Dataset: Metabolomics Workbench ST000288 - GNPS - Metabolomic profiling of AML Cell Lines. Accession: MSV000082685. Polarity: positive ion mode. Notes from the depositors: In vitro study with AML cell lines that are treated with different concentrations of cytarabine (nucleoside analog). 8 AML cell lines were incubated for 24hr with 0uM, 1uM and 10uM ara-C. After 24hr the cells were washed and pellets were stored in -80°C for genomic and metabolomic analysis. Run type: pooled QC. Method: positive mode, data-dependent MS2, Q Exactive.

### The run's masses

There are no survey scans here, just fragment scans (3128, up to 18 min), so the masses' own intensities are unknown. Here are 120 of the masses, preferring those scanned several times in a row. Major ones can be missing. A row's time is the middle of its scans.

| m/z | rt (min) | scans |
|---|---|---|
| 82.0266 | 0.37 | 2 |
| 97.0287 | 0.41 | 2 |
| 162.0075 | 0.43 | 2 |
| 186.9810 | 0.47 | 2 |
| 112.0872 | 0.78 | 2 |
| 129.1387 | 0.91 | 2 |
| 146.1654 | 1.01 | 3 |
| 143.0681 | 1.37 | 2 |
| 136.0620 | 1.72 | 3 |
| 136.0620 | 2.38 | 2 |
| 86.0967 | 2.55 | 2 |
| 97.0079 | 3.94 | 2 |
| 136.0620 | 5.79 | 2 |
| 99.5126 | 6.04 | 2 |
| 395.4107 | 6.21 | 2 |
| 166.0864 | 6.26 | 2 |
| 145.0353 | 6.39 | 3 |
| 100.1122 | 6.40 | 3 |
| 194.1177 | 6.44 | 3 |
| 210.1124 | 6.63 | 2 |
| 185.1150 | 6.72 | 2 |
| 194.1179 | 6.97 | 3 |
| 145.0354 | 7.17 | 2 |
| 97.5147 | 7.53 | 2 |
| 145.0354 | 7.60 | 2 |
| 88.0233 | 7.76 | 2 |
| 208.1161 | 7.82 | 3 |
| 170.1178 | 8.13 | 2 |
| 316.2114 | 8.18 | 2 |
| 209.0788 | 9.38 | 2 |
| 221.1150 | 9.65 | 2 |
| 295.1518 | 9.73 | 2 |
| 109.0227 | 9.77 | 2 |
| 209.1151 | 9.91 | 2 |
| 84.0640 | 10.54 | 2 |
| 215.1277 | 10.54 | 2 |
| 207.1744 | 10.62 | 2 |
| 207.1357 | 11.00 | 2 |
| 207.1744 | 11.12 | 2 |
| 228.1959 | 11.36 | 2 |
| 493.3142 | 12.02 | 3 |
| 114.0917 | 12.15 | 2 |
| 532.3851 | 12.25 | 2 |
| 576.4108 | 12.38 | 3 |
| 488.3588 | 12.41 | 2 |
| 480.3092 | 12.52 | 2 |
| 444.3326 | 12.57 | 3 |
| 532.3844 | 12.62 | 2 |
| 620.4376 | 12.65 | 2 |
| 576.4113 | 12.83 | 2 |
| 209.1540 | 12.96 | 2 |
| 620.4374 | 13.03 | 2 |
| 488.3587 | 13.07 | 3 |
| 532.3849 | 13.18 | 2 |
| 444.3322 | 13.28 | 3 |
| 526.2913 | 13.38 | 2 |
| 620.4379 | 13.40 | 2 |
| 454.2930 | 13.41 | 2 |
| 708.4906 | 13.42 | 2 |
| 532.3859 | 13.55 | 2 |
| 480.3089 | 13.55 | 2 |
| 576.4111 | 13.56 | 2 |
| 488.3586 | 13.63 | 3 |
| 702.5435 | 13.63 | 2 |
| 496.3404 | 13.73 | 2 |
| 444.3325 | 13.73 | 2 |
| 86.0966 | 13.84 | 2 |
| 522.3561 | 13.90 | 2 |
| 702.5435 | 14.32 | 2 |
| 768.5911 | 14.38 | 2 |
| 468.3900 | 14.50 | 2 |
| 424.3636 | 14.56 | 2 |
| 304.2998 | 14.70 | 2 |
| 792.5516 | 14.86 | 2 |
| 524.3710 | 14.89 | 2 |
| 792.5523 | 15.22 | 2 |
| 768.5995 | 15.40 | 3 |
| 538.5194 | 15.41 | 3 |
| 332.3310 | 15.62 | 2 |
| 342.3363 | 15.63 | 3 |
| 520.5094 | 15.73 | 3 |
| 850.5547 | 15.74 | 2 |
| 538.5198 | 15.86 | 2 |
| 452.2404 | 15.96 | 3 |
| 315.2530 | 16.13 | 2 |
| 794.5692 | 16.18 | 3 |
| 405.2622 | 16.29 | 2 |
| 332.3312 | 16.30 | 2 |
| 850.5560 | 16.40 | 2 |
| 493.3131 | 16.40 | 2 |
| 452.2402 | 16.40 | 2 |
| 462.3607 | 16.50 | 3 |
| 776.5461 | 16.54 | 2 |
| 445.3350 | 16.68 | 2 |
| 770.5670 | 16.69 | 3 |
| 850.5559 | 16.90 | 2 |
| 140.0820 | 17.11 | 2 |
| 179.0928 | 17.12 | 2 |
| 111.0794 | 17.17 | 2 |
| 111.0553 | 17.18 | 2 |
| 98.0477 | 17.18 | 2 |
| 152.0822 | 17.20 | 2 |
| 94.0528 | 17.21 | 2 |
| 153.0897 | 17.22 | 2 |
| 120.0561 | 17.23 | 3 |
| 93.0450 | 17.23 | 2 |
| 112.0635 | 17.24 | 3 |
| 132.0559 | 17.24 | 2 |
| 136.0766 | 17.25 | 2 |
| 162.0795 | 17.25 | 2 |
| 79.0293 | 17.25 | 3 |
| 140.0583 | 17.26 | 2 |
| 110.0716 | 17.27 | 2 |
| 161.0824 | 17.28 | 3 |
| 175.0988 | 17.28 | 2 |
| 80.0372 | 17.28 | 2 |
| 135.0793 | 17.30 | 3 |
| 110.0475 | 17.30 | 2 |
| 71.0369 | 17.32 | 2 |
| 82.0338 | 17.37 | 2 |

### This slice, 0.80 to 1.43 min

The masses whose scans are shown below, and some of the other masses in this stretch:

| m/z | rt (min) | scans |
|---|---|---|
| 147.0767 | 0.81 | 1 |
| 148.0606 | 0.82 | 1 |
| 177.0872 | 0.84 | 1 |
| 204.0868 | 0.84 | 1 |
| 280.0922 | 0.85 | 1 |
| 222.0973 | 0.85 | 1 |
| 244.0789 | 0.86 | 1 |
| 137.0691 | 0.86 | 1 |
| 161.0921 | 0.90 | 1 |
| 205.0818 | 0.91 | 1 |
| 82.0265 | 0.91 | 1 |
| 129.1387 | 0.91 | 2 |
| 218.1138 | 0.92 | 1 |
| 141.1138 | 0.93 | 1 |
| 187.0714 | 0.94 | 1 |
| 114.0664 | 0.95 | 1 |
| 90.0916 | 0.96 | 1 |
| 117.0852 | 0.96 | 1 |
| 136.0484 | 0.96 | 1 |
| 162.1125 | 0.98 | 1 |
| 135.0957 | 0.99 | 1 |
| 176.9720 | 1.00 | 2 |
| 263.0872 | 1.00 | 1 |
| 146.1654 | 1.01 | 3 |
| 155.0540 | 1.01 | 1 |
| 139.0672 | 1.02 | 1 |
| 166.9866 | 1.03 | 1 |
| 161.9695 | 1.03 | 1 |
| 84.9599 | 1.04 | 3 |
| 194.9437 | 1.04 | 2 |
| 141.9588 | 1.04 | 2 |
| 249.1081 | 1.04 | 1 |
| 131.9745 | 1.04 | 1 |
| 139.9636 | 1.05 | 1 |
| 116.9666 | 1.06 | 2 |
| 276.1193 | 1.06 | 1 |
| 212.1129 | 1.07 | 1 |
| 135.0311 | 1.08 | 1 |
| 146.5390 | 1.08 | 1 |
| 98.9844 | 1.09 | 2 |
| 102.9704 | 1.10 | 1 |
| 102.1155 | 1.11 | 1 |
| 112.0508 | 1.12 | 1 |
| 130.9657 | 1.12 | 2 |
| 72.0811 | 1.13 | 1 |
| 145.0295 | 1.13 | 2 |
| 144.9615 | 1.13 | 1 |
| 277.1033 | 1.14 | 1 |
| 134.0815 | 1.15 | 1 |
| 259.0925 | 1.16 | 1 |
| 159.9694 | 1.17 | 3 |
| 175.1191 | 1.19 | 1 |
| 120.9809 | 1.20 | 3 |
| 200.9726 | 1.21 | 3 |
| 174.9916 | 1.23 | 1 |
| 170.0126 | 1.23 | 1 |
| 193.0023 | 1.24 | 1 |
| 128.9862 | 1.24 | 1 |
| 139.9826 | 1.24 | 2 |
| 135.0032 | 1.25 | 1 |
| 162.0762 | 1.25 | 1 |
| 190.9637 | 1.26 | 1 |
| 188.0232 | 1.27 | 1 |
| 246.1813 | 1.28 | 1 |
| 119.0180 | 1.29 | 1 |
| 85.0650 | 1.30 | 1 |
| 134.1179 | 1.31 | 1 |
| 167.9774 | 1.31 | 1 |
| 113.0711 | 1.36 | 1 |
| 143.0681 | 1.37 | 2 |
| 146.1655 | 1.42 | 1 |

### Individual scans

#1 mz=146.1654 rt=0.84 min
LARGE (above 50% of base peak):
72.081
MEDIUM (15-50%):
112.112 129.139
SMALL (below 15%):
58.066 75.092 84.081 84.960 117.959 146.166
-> [M+H]+, C7H19N3, NCCCCNCCCN, spermidine [level 2].
Annotated peaks:
  58.066: C3H8N+ (C4H12N2 lost)
  72.081: C4H10N+ (C3H10N2 lost)
  75.092: C3H11N2+ (C4H9N lost)
  129.139: C7H17N2+ (NH3 lost)
  146.166: precursor

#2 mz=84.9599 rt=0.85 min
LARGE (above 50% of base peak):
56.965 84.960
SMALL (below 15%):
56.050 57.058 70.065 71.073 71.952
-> Likely inorganic or metal-containing ion.

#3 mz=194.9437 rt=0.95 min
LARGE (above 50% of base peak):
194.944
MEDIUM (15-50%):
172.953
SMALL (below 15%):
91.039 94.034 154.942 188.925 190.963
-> Likely inorganic or metal-containing ion.

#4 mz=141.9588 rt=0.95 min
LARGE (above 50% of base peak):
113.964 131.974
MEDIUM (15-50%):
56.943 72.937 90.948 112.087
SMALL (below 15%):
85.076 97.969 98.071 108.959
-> Likely inorganic or metal-containing ion.

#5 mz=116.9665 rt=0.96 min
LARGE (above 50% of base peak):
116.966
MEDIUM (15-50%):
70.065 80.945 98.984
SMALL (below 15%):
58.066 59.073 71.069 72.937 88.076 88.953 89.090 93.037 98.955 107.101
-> Likely inorganic or metal-containing ion.

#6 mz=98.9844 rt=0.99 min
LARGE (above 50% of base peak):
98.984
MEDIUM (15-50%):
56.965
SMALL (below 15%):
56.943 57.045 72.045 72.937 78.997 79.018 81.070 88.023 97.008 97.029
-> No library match. No formula scored well.

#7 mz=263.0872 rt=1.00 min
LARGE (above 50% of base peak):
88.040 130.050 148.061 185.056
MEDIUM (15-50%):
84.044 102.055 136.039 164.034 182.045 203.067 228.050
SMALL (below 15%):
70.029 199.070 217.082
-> Likely formula C9H14N2O7 ([M+H]+, ion C9H15N2O7+).
Annotated peaks:
  70.029: C3H4NO+ (C6H11NO6 lost)
  84.044: C4H6NO+ (C5H9NO6 lost)
  88.040: C3H6NO2+ (C6H9NO5 lost)
  102.055: C4H8NO2+ (C5H7NO5 lost)
  130.050: C5H8NO3+ (C4H7NO4 lost)
  136.039: C7H6NO2+
  148.061: C5H10NO4+ (C4H5NO3 lost)
  164.034: C8H6NO3+
  182.045: C8H8NO4+
  185.056: C7H9N2O4+ (C2H6O3 lost)
  203.067: C7H11N2O5+ (C2H4O2 lost)
  217.082: C8H13N2O5+ (CH2O2 lost)
  228.050: C9H10NO6+ (H2O + NH3 lost)

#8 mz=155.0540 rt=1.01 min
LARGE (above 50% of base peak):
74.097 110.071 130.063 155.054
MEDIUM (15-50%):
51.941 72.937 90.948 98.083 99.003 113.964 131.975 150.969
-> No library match. No formula scored well.

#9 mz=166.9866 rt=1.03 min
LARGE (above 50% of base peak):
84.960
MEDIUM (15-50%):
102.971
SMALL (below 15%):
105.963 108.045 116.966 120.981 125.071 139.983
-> Likely inorganic or metal-containing ion.

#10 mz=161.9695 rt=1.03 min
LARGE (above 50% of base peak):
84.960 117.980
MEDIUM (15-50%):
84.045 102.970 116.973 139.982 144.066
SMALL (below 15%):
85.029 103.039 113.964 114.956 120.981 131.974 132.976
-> Likely inorganic or metal-containing ion.

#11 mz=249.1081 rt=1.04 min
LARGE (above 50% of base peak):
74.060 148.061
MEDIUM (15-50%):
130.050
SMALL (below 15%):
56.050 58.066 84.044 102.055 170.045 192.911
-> [M+H]+ of C9H16N2O6; probably Thr-Glu, CC(O)C(N)C(=O)NC(CCC(=O)O)C(=O)O or a near isomer.
Annotated peaks:
  56.050: C3H6N+ (C6H11NO6 lost)
  58.066: C3H8N+ (C6H9NO6 lost)
  74.060: C3H8NO+ (C6H9NO5 lost)
  84.044: C4H6NO+ (C5H11NO5 lost)
  102.055: C4H8NO2+ (C5H9NO4 lost)
  130.050: C5H8NO3+ (C4H9NO3 lost)
  148.061: C5H10NO4+ (C4H7NO2 lost)
  170.045: C7H8NO4+

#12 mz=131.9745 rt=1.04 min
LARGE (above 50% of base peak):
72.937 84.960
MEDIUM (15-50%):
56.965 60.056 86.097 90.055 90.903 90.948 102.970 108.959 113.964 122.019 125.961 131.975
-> Likely inorganic or metal-containing ion.

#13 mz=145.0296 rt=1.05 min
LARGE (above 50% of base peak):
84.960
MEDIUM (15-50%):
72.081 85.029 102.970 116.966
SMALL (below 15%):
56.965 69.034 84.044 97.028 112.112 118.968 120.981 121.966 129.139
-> Likely inorganic or metal-containing ion.

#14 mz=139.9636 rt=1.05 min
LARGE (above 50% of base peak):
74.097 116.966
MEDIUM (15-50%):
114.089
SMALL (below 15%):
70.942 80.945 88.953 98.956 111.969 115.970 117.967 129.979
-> Likely inorganic or metal-containing ion.

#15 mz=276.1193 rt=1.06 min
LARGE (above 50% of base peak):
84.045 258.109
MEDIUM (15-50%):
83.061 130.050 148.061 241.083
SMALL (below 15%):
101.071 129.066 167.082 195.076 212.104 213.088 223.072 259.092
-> Tentatively Gln-Glu, NC(=O)CCC(N)C(=O)NC(CCC(=O)O)C(=O)O or a related isomer (C10H17N3O6, [M+H]+). Likely class: Carboxylic acids and derivatives.
Annotated peaks:
  83.061: C4H7N2+ (C6H11NO6 lost)
  84.045: C4H6NO+ (C6H12N2O5 lost)
  101.071: C4H9N2O+ (C6H9NO5 lost)
  129.066: C5H9N2O2+ (C5H9NO4 lost)
  130.050: C5H8NO3+ (C5H10N2O3 lost)
  148.061: C5H10NO4+ (C5H8N2O2 lost)
  167.082: C8H11N2O2+ (C2H7NO4 lost)
  223.072: C10H11N2O4+ (2 H2O + NH3 lost)
  241.083: C10H13N2O5+ (H2O + NH3 lost)
  258.109: C10H16N3O5+ (H2O lost)
  259.092: C10H15N2O6+ (NH3 lost)

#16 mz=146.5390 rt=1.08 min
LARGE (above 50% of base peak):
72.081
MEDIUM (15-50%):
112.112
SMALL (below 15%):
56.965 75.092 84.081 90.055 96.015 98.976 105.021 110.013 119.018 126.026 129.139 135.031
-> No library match. No formula scored well.

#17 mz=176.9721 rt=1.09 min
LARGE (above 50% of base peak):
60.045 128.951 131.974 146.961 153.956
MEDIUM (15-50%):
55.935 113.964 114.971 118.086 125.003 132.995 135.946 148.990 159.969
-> Likely inorganic or metal-containing ion.

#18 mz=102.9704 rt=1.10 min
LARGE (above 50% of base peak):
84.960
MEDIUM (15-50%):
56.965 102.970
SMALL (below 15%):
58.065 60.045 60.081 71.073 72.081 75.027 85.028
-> Likely inorganic or metal-containing ion.

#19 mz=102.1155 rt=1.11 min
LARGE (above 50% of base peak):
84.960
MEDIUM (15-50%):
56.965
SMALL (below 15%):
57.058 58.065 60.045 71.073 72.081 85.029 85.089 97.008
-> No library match. No formula scored well. Neutral losses: CH5N to 71.073.

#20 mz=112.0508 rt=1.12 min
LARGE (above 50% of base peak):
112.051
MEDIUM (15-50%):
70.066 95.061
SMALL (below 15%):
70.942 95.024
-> Best ion formula, uncertain: C4H6N3O+.

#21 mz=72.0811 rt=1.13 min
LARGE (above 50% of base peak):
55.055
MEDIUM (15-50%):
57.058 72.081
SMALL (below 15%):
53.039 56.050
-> The ion is C4H10N+.
Annotated peaks:
  55.055: C4H7+ (NH3 lost)
  56.050: C3H6N+ (CH4 lost)
  72.081: precursor

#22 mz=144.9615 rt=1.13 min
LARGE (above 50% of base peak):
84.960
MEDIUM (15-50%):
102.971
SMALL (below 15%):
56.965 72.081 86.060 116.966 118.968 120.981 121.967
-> Likely inorganic or metal-containing ion.

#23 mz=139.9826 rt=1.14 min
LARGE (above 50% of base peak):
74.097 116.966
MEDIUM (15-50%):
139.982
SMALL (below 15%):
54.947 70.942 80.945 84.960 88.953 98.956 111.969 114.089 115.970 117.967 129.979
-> Likely inorganic or metal-containing ion.

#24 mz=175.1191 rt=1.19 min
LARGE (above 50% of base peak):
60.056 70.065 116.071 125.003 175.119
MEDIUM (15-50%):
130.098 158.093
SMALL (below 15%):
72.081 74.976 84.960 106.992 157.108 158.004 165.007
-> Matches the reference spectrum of Arginine. Formula C6H14N4O2, ion [M+H]+, structure N=C(N)NCCCC(N)C(=O)O.
Annotated peaks:
  70.065: C4H8N+ (C2H7N3O2 lost)
  72.081: C4H10N+ (C2H5N3O2 lost)
  116.071: C5H10NO2+ (CH5N3 lost)
  130.098: C5H12N3O+ (CH3NO lost)
  157.108: C6H13N4O+ (H2O lost)
  158.093: C6H12N3O2+ (NH3 lost)
  175.119: precursor

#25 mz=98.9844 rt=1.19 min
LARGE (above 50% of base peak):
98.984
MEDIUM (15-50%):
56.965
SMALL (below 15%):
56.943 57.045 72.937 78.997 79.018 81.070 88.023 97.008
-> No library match. No formula scored well.

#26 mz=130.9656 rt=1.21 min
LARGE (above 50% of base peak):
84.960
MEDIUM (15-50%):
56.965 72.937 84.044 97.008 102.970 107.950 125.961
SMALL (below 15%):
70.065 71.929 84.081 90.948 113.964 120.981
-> Likely inorganic or metal-containing ion.

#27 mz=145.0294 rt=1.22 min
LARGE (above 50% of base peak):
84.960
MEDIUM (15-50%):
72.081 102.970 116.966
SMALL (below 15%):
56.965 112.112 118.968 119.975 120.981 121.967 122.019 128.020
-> Likely inorganic or metal-containing ion.

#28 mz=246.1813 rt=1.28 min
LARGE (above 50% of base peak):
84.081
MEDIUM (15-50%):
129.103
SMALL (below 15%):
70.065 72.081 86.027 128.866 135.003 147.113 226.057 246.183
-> Likely formula C11H23N3O3 ([M+H]+, ion C11H24N3O3+).
Annotated peaks:
  70.065: C4H8N+ (C7H16N2O3 lost)
  72.081: C4H10N+ (C7H14N2O3 lost)
  84.081: C5H10N+ (C6H14N2O3 lost)
  129.103: C6H13N2O+ (C5H11NO2 lost)
  147.113: C6H15N2O2+ (C5H9NO lost)
  246.183: precursor

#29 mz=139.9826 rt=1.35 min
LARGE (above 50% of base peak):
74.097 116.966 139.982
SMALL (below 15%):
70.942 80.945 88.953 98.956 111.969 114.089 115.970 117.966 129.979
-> Likely inorganic or metal-containing ion.

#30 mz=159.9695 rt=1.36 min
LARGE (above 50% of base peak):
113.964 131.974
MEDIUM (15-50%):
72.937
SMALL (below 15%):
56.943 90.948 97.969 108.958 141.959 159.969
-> Likely inorganic or metal-containing ion.

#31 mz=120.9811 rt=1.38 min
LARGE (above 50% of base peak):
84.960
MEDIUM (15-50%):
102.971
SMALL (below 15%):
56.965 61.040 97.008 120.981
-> Likely inorganic or metal-containing ion.

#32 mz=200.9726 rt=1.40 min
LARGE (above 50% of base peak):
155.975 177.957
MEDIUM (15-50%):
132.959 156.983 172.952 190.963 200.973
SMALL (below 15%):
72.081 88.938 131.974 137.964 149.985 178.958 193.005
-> Likely inorganic or metal-containing ion.

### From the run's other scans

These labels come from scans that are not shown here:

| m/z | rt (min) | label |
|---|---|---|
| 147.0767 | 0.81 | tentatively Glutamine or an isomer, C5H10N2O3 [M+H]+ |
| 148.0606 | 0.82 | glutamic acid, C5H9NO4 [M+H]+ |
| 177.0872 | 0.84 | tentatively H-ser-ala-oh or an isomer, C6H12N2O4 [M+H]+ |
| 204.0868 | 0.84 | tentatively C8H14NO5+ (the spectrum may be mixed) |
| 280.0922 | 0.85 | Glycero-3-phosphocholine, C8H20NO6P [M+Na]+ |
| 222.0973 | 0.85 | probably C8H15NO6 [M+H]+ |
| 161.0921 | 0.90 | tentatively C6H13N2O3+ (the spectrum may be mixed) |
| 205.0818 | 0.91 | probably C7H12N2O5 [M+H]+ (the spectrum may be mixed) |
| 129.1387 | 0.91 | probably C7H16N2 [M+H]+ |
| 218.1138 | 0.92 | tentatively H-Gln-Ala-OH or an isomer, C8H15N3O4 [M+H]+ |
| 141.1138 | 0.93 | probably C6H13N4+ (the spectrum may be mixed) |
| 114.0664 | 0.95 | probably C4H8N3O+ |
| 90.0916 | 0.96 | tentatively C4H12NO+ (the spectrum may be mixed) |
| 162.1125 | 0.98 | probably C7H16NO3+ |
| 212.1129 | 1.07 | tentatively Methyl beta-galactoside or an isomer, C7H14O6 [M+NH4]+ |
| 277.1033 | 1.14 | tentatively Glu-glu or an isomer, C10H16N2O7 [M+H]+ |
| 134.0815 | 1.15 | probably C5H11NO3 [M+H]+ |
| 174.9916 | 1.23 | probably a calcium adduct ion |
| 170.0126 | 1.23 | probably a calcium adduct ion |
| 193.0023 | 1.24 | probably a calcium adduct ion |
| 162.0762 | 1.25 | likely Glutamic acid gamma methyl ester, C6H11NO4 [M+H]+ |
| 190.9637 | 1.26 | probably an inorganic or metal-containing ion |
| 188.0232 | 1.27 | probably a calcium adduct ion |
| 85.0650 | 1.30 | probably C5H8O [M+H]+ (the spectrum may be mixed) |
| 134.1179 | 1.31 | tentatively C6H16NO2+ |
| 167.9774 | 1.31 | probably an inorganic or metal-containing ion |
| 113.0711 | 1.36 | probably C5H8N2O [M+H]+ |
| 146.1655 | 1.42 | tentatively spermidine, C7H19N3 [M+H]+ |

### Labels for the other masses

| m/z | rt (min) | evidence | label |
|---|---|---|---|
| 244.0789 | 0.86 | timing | probably [M+Na]+ of the molecule that gives 222.0973 (C8H15NO6) |
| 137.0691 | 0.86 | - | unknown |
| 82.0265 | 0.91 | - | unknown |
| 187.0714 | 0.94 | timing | probably [M+H-H2O]+ of the molecule that gives 205.0818 (C7H12N2O5) |
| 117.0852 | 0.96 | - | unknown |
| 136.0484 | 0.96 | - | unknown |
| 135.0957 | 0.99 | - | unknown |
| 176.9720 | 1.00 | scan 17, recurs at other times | probably an inorganic or metal-containing ion (perhaps background, or a peak's tail) |
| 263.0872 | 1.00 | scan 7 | probably C9H14N2O7 [M+H]+ |
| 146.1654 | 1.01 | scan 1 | putatively spermidine, C7H19N3 [M+H]+ |
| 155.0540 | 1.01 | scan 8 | unknown |
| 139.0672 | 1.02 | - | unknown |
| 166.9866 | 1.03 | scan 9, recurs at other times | probably an inorganic or metal-containing ion (perhaps background, or a peak's tail) |
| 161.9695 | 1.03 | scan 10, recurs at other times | probably an inorganic or metal-containing ion (perhaps background, or a peak's tail) |
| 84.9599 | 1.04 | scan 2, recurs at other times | probably an inorganic or metal-containing ion (perhaps background, or a peak's tail) |
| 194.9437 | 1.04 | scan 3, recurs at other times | probably an inorganic or metal-containing ion (perhaps background, or a peak's tail) |
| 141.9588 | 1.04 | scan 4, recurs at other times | probably an inorganic or metal-containing ion (perhaps background, or a peak's tail) |
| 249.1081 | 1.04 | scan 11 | likely Thr-Glu or an isomer, C9H16N2O6 [M+H]+ |
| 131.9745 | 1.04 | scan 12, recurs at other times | probably an inorganic or metal-containing ion (perhaps background, or a peak's tail) |
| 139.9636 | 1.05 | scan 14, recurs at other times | probably an inorganic or metal-containing ion (perhaps background, or a peak's tail) |
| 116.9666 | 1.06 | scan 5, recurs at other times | probably an inorganic or metal-containing ion (perhaps background, or a peak's tail) |
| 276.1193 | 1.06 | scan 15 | tentatively Gln-Glu or an isomer, C10H17N3O6 [M+H]+ |
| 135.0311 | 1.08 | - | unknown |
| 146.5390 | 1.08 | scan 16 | unknown |
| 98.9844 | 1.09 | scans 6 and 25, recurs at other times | unknown (perhaps background, or a peak's tail) |
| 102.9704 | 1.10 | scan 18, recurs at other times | probably an inorganic or metal-containing ion (perhaps background, or a peak's tail) |
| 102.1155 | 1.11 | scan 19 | unknown |
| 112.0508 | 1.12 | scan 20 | tentatively C4H6N3O+ |
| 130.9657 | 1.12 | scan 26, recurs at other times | probably an inorganic or metal-containing ion (perhaps background, or a peak's tail) |
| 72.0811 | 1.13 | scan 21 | C4H10N+ |
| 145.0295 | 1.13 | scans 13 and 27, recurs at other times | probably an inorganic or metal-containing ion (perhaps background, or a peak's tail) |
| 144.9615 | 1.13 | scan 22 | probably an inorganic or metal-containing ion |
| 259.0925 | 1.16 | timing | probably [M+H-H2O]+ of the molecule that gives 277.1033 (tentatively Glu-glu or an isomer) |
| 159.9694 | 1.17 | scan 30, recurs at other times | probably an inorganic or metal-containing ion (perhaps background, or a peak's tail) |
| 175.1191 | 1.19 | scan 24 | putatively Arginine, C6H14N4O2 [M+H]+ |
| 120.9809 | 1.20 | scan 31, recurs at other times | probably an inorganic or metal-containing ion (perhaps background, or a peak's tail) |
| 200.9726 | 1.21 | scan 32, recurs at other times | probably an inorganic or metal-containing ion (perhaps background, or a peak's tail) |
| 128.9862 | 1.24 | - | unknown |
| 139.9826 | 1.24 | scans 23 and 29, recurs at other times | probably an inorganic or metal-containing ion (perhaps background, or a peak's tail) |
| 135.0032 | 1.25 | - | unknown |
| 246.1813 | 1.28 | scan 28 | probably C11H23N3O3 [M+H]+ |
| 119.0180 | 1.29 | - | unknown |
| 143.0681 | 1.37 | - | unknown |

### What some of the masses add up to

- At 0.85 min, 2 masses probably come from one molecule, C8H15NO6: 222.0973 [M+H]+ and 244.0789 [M+Na]+.
- At 0.91 min, 2 masses probably come from one molecule, C7H12N2O5: 205.0818 [M+H]+ and 187.0714 [M+H-H2O]+.
- At 1.14 min, 2 masses probably come from one molecule, tentatively Glu-glu or an isomer (C10H16N2O7): 277.1033 [M+H]+ and 259.0925 [M+H-H2O]+.